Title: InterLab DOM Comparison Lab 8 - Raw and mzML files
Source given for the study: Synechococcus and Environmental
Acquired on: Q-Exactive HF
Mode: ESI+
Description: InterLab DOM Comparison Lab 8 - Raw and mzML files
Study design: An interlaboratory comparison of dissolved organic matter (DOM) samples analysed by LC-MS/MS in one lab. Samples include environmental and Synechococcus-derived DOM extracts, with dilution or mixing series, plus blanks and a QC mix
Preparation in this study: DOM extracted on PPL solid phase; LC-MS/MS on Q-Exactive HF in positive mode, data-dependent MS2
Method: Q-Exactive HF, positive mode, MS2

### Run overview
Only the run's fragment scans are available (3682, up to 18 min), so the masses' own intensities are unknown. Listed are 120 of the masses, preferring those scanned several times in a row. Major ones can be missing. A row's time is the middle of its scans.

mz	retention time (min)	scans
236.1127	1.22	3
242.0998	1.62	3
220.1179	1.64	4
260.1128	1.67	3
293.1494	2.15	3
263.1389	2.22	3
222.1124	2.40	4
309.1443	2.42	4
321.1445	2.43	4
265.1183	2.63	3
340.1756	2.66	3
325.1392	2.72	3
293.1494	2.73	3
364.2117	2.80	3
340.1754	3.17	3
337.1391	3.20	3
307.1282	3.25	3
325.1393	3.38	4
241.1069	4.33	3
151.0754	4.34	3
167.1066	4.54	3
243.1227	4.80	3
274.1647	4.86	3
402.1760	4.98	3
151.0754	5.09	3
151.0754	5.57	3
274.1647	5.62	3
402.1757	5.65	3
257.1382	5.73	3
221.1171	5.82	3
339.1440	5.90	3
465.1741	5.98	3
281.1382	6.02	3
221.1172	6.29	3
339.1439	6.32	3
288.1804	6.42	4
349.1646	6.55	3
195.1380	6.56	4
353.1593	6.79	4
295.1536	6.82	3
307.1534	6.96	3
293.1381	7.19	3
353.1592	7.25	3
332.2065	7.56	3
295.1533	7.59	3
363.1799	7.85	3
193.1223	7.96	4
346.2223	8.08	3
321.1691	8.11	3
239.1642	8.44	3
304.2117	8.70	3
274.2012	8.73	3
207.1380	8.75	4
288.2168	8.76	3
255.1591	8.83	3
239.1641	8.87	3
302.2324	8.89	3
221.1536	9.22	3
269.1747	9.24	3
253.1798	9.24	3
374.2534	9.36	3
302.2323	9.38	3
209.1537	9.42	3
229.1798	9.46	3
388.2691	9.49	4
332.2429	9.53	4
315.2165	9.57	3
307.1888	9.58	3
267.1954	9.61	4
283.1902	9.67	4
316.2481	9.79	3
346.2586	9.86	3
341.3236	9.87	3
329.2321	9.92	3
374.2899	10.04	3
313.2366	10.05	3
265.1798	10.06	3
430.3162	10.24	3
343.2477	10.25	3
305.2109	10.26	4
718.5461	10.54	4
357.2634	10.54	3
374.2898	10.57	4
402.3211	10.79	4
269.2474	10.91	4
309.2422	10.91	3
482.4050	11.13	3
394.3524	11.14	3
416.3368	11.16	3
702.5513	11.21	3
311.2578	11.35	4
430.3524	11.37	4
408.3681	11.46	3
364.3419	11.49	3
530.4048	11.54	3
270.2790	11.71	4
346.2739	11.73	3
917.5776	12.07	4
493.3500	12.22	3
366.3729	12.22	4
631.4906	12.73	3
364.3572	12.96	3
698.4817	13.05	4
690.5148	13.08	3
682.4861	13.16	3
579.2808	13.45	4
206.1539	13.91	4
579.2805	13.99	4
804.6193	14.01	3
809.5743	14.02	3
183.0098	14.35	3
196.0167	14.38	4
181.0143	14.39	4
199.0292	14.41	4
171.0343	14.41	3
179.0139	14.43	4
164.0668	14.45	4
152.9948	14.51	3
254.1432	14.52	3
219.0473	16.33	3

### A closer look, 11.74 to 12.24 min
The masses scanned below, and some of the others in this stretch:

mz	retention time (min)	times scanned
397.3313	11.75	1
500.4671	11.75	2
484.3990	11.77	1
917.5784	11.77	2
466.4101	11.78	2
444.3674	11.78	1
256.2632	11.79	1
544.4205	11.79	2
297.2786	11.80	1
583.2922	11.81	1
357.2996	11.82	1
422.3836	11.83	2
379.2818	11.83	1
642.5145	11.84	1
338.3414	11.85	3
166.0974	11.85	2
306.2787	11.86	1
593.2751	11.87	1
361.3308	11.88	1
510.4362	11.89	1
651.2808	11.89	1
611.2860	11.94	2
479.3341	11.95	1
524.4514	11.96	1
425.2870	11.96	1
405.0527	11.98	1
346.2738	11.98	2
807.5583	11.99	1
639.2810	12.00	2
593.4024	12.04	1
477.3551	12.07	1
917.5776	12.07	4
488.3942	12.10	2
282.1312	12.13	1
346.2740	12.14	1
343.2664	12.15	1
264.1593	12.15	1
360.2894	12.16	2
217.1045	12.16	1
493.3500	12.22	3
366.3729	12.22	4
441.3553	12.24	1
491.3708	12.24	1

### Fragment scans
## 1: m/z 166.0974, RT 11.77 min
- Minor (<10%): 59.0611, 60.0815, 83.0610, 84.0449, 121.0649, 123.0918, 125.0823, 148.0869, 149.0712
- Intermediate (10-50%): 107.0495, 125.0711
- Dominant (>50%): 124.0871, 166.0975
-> Ion C8H12N3O+, likely [M+H]+ of C8H11N3O; structure open.
Peaks: 84.0449: C4H6NO+ (C4H6N2 lost); 107.0495: C7H7O+ (CH5N3 lost); 124.0871: C6H10N3+ (C2H2O lost); 125.0711: C6H9N2O+ (C2H3N lost); 149.0712: C8H9N2O+ (NH3 lost); 166.0975: C8H12N3O+ precursor
Ranked candidates for C8H11N3O [M+H]+: N-(2,5-dimethylpyrimidin-4-yl)acetamide, CC(=O)Nc1nc(C)ncc1C (in silico), p=9%; CC(=O)Nc1cnc(C)nc1C (in silico), p=4%; CC(=O)Nc1nc(C)cnc1C (in silico), p=4%; none of these, p=83%

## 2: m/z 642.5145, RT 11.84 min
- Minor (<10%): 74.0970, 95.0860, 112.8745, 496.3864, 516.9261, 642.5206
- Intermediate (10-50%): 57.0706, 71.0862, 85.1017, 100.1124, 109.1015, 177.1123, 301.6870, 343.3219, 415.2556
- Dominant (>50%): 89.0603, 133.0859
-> [M+NH4]+ of C33H68O10; a weak lead is CCCCCCCCCCCCCCCOCCOCCOCCOCCOCCOCCOCCOCCOCCO or something close to it. Class: Organooxygen compounds.
Peaks: 57.0706: C4H9+; 71.0862: C5H11+; 85.1017: C6H13+; 89.0603: C4H9O2+; 95.0860: C7H11+; 109.1015: C8H13+; 133.0859: C6H13O3+; 177.1123: C8H17O4+; 343.3219: C21H43O3+; 415.2556: C18H39O10+; 496.3864: C25H54NO8+; 642.5206: C33H72NO10+ precursor

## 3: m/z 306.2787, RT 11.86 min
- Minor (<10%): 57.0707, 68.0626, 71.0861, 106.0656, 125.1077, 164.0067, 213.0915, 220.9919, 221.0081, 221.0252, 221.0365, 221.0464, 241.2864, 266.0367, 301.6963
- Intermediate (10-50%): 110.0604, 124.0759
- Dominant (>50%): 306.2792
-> Tentative composition C20H36NO+. This ion alone may not settle the call.
Peaks: 57.0707: C4H9+; 71.0861: C5H11+; 106.0656: C7H8N+; 110.0604: C6H8NO+; 124.0759: C7H10NO+; 306.2792: C20H36NO+ precursor

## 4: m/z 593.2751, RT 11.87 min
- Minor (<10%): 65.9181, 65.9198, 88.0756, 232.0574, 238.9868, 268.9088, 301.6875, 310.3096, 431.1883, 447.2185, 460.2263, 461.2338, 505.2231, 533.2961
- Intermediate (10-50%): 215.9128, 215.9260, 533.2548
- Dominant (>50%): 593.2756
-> The ion is C35H37N4O5+. This ion alone may not settle the call.
Peaks: 88.0756: C4H10NO+; 431.1883: C28H23N4O+; 447.2185: C29H27N4O+; 505.2231: C31H29N4O3+ (C4H8O2 lost); 533.2548: C33H33N4O3+ (C2H4O2 lost); 593.2756: C35H37N4O5+ precursor

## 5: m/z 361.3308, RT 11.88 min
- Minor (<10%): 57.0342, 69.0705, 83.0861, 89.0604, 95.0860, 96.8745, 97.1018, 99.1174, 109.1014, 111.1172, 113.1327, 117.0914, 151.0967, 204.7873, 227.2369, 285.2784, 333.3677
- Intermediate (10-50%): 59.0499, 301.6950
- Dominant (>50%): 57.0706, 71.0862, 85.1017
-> [M+H]+ of C21H44O4; a weak lead is 1-[1-(1-dodecoxypropan-2-yloxy)propan-2-yloxy]propan-2-ol, CCCCCCCCCCCCOCC(C)OCC(C)OCC(C)O or something close to it.
Peaks: 57.0706: C4H9+; 59.0499: C3H7O+; 71.0862: C5H11+; 85.1017: C6H13+; 99.1174: C7H15+; 117.0914: C6H13O2+

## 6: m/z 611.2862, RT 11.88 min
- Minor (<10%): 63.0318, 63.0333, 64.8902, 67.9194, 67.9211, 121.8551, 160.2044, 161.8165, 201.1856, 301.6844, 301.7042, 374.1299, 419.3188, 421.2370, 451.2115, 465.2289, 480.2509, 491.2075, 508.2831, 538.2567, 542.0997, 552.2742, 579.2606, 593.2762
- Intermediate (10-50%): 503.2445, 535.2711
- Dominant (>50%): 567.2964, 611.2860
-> Ion C35H39N4O6+, likely [M+H]+ of C35H38N4O6; structure open.
Peaks: 465.2289: C29H29N4O2+; 480.2509: C27H34N3O5+; 535.2711: C33H35N4O3+ (C2H4O3 lost); 567.2964: C34H39N4O4+ (CO2 lost); 593.2762: C35H37N4O5+ (H2O lost); 611.2860: C35H39N4O6+ precursor
Ranked candidates for C35H38N4O6 [M+H]+: CCC1c2cc3[nH]c4c(c3C)C(=O)C(C(=O)O)c4c3nc(cc4[nH]c(cc(n2)C1C)c(C(C)=O)c4C)C(C)C3CCC(=O)OC, p=19%; CCC1c2cc3[nH]c4c(c3C)C(=O)C(C(=O)OC)c4c3nc(cc4[nH]c(cc(n2)C1C)c(C(C)=O)c4C)C(C)C3CCC(=O)O, p=4%; none of these, p=77%

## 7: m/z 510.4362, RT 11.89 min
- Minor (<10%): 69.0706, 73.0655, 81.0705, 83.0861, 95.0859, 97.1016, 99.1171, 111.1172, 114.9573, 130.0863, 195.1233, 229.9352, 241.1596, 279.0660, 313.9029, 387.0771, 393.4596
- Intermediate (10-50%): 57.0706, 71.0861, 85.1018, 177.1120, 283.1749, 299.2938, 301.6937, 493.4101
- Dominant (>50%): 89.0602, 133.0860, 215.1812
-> [M+NH4]+ of C27H56O7; a weak lead is CCCCCCCCCCCCCCCOCCOCCOCCOCCOCCOCCO or something close to it.
Peaks: 57.0706: C4H9+; 69.0706: C5H9+; 71.0861: C5H11+; 73.0655: C4H9O+; 81.0705: C6H9+; 83.0861: C6H11+; 85.1018: C6H13+; 95.0859: C7H11+; 97.1016: C7H13+; 195.1233: C8H19O5+; 283.1749: C12H27O7+; 493.4101: C27H57O7+ (NH3 lost)

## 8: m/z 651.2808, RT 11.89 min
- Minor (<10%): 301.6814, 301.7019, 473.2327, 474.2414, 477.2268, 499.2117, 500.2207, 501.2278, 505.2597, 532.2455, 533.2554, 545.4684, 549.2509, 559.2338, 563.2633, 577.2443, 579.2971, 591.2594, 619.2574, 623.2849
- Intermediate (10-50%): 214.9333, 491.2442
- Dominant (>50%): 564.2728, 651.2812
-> Ranked ion formulas (unconfirmed): C36H43O11+, score 0.22. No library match.

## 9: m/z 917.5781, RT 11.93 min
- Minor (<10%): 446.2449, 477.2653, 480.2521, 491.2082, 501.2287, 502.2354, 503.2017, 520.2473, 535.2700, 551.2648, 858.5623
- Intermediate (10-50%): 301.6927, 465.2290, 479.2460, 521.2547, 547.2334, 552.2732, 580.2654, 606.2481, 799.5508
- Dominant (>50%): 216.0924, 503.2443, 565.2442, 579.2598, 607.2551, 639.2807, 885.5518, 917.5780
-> Tentative composition C56H77N4O7+.
Peaks: 446.2449: C27H32N3O3+; 479.2460: C30H31N4O2+; 547.2334: C33H31N4O4+; 551.2648: C33H35N4O4+; 552.2732: C30H38N3O7+; 565.2442: C33H33N4O5+; 579.2598: C34H35N4O5+; 607.2551: C35H35N4O6+; 639.2807: C36H39N4O7+; 885.5518: C55H73N4O6+ (CH4O lost); 917.5780: C56H77N4O7+ precursor
Ranked candidates for C56H76N4O7 [M+H]+: C=Cc1c(C)c2cc3nc(c4c5nc(cc6[nH]c(cc1[nH]2)c(C)c6CC)C(C)=C5C(=O)OC4(OC)C(=O)OC)C(CCC(=O)OCC=C(C)CCCC(C)CCCC(C)CCCC(C)C)C3C, p=27%; C=Cc1c2[nH]c(c1C)C=C1N=C(C(=C(O)C(=O)OC)C3=NC(=CC4=NC(=C2)C(C)=C4CC)C(C)=C3C(=O)OC)C(CCC(=O)OCC=C(C)CCCC(C)CCCC(C)CCCC(C)C)C1C, p=4%; none of these, p=69%

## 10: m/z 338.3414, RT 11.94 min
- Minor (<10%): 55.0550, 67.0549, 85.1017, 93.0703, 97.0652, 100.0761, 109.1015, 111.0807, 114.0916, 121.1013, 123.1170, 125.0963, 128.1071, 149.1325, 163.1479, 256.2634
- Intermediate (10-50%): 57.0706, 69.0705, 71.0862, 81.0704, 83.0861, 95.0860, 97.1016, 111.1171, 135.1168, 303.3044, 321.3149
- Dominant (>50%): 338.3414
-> Ion C22H44NO+, likely [M+H]+ of C22H43NO; structure open.
Peaks: 55.0550: C4H7+; 57.0706: C4H9+; 67.0549: C5H7+; 69.0705: C5H9+; 71.0862: C5H11+; 81.0704: C6H9+; 83.0861: C6H11+; 85.1017: C6H13+; 93.0703: C7H9+; 95.0860: C7H11+; 97.0652: C6H9O+; 97.1016: C7H13+; 100.0761: C5H10NO+; 109.1015: C8H13+; 111.0807: C7H11O+; 111.1171: C8H15+; 114.0916: C6H12NO+; 121.1013: C9H13+; 123.1170: C9H15+; 125.0963: C8H13O+; 128.1071: C7H14NO+; 135.1168: C10H15+; 149.1325: C11H17+; 163.1479: C12H19+; 256.2634: C16H34NO+ (C6H10 lost); 303.3044: C22H39+ (H2O + NH3 lost); 321.3149: C22H41O+ (NH3 lost); 338.3414: C22H44NO+ precursor

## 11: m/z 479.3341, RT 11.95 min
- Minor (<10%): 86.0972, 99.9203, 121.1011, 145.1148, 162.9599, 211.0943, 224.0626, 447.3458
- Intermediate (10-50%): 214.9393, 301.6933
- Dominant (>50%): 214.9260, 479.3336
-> Tentative composition C26H48NaO6+. This ion alone may not settle the call.

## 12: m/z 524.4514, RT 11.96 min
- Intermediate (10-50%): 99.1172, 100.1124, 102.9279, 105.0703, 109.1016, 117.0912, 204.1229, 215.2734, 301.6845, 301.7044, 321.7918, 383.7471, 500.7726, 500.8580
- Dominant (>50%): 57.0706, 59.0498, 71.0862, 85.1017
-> The ion is C28H62NO7+. This scan alone may not settle the call.
Peaks: 57.0706: C4H9+; 59.0498: C3H7O+; 71.0862: C5H11+; 85.1017: C6H13+; 99.1172: C7H15+; 105.0703: C8H9+; 109.1016: C8H13+; 117.0912: C6H13O2+; 204.1229: C9H18NO4+

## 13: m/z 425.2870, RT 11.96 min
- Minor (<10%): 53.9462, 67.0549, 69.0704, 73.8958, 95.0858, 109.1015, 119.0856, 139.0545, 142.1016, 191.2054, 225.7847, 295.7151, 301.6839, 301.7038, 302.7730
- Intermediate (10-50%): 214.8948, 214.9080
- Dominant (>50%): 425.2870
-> Tentative composition C22H42NaO6+. This ion alone may not settle the call.

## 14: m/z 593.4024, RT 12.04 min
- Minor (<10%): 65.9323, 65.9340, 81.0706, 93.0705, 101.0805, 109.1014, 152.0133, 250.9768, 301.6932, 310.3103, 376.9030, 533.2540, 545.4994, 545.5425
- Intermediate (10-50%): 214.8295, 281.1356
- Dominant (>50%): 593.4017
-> The ion is C32H58NaO8+. This ion alone may not settle the call.

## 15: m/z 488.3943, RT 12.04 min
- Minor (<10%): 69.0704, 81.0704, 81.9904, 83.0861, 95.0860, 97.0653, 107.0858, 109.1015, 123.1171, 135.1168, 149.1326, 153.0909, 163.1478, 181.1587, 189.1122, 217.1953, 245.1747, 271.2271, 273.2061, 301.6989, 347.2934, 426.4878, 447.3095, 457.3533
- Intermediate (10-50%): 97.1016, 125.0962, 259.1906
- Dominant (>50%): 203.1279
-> Ion C27H54NO6+, likely [M+NH4]+ of C27H50O6; structure open.
Peaks: 69.0704: C5H9+; 81.0704: C6H9+; 83.0861: C6H11+; 95.0860: C7H11+; 97.1016: C7H13+; 107.0858: C8H11+; 109.1015: C8H13+; 123.1171: C9H15+; 125.0962: C8H13O+; 135.1168: C10H15+; 149.1326: C11H17+; 153.0909: C9H13O2+; 163.1478: C12H19+; 181.1587: C12H21O+; 189.1122: C9H17O4+; 203.1279: C10H19O4+; 245.1747: C13H25O4+; 259.1906: C14H27O4+

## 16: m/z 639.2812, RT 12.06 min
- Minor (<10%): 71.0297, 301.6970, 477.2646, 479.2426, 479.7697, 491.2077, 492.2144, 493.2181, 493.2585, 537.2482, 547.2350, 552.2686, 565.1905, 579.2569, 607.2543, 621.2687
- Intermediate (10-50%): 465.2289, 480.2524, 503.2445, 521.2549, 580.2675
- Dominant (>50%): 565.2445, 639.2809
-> Tentative composition C36H39N4O7+.
Peaks: 547.2350: C33H31N4O4+ (C3H8O3 lost); 565.2445: C33H33N4O5+ (C3H6O2 lost); 580.2675: C34H36N4O5+•; 639.2809: C36H39N4O7+ precursor

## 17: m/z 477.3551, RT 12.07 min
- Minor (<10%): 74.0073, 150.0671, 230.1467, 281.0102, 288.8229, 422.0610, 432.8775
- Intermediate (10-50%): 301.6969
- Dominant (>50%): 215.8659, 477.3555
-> Tentative composition C27H50NaO5+. This ion alone may not settle the call.

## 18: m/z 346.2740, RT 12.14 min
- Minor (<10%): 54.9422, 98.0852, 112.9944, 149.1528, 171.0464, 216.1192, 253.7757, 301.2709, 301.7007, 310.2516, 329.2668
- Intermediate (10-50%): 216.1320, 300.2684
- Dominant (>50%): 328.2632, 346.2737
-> Losses from the precursor: H2O to 328.2632, CH2O2 to 300.2684. No confident formula. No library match.

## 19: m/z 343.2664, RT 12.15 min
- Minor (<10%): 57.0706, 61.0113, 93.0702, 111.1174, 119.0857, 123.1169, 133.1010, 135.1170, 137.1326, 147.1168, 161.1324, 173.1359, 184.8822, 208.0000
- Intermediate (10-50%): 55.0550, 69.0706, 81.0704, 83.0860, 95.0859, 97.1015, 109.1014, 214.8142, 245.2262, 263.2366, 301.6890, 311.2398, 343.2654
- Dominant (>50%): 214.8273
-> By mass alone: 137.1326 C10H17+, 135.1170 C10H15+, 133.1010 C10H13+, 123.1169 C9H15+, 119.0857 C9H11+, 111.1174 C8H15+, 109.1014 C8H13+, 97.1015 C7H13+, 95.0859 C7H11+, 93.0702 C7H9+, 83.0860 C6H11+, 81.0704 C6H9+. No confident formula. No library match.

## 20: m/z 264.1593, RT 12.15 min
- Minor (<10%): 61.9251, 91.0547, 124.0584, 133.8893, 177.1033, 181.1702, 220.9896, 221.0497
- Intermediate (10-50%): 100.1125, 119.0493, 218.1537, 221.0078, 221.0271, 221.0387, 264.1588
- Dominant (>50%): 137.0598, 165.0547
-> Ion C15H22NO3+, likely [M+H]+ of C15H21NO3; structure open.
Peaks: 91.0547: C7H7+; 100.1125: C6H14N+; 119.0493: C8H7O+; 137.0598: C8H9O2+; 165.0547: C9H9O3+ (C6H13N lost); 218.1537: C14H20NO+ (CH2O2 lost); 264.1588: C15H22NO3+ precursor
Ranked candidates for C15H21NO3 [M+H]+: 2-(cyclohexylamino)-2-(4-hydroxyphenyl)propanoic acid, CC(NC1CCCCC1)(C(=O)O)c1ccc(O)cc1, p=21%; none of these, p=79%

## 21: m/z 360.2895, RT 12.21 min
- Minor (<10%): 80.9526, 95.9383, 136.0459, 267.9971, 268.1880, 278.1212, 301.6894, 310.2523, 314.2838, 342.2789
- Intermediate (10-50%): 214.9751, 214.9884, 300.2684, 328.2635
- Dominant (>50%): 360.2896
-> The ion is C23H38NO2+.
Peaks: 300.2684: C21H34N+ (C2H4O2 lost); 328.2635: C22H34NO+ (CH4O lost); 342.2789: C23H36NO+ (H2O lost); 360.2896: C23H38NO2+ precursor

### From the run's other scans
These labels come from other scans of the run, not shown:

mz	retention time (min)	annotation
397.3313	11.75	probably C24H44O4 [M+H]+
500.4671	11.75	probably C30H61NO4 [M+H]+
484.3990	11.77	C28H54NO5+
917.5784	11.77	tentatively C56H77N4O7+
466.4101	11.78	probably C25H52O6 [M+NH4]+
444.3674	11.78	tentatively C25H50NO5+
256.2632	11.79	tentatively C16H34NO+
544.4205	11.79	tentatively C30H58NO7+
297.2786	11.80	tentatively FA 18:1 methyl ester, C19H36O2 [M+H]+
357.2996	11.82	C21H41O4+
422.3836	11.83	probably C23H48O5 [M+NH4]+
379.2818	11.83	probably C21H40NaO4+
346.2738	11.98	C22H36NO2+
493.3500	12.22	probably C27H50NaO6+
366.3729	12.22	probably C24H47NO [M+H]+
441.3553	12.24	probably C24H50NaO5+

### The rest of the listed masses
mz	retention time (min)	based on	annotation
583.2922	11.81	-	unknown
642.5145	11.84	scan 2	tentatively CCCCCCCCCCCCCCCOCCOCCOCCOCCOCCOCCOCCOCCOCCO or an isomer, C33H68O10 [M+NH4]+, usually a lab contaminant
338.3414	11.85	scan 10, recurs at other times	probably C22H43NO [M+H]+ (perhaps background, or a peak's tail)
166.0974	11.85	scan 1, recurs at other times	probably C8H11N3O [M+H]+ (perhaps background, or a peak's tail)
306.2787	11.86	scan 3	tentatively C20H36NO+
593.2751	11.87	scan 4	probably C35H37N4O5+
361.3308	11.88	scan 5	tentatively 1-[1-(1-dodecoxypropan-2-yloxy)propan-2-yloxy]propan-2-ol or an isomer, C21H44O4 [M+H]+, usually a lab contaminant
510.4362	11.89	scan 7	tentatively CCCCCCCCCCCCCCCOCCOCCOCCOCCOCCOCCO or an isomer, C27H56O7 [M+NH4]+, usually a lab contaminant
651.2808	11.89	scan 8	unknown
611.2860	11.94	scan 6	probably C35H38N4O6 [M+H]+
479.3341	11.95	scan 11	tentatively C26H48NaO6+
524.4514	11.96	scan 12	probably C28H62NO7+
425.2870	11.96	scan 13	tentatively C22H42NaO6+
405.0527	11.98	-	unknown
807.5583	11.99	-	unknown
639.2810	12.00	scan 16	tentatively C36H39N4O7+
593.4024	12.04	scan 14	probably C32H58NaO8+
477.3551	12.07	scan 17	tentatively C27H50NaO5+
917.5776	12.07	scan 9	tentatively C56H77N4O7+
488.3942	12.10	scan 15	probably C27H50O6 [M+NH4]+
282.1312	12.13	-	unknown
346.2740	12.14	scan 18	unknown
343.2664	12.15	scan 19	unknown
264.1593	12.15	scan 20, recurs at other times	probably C15H21NO3 [M+H]+ (perhaps background, or a peak's tail)
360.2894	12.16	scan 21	C23H38NO2+
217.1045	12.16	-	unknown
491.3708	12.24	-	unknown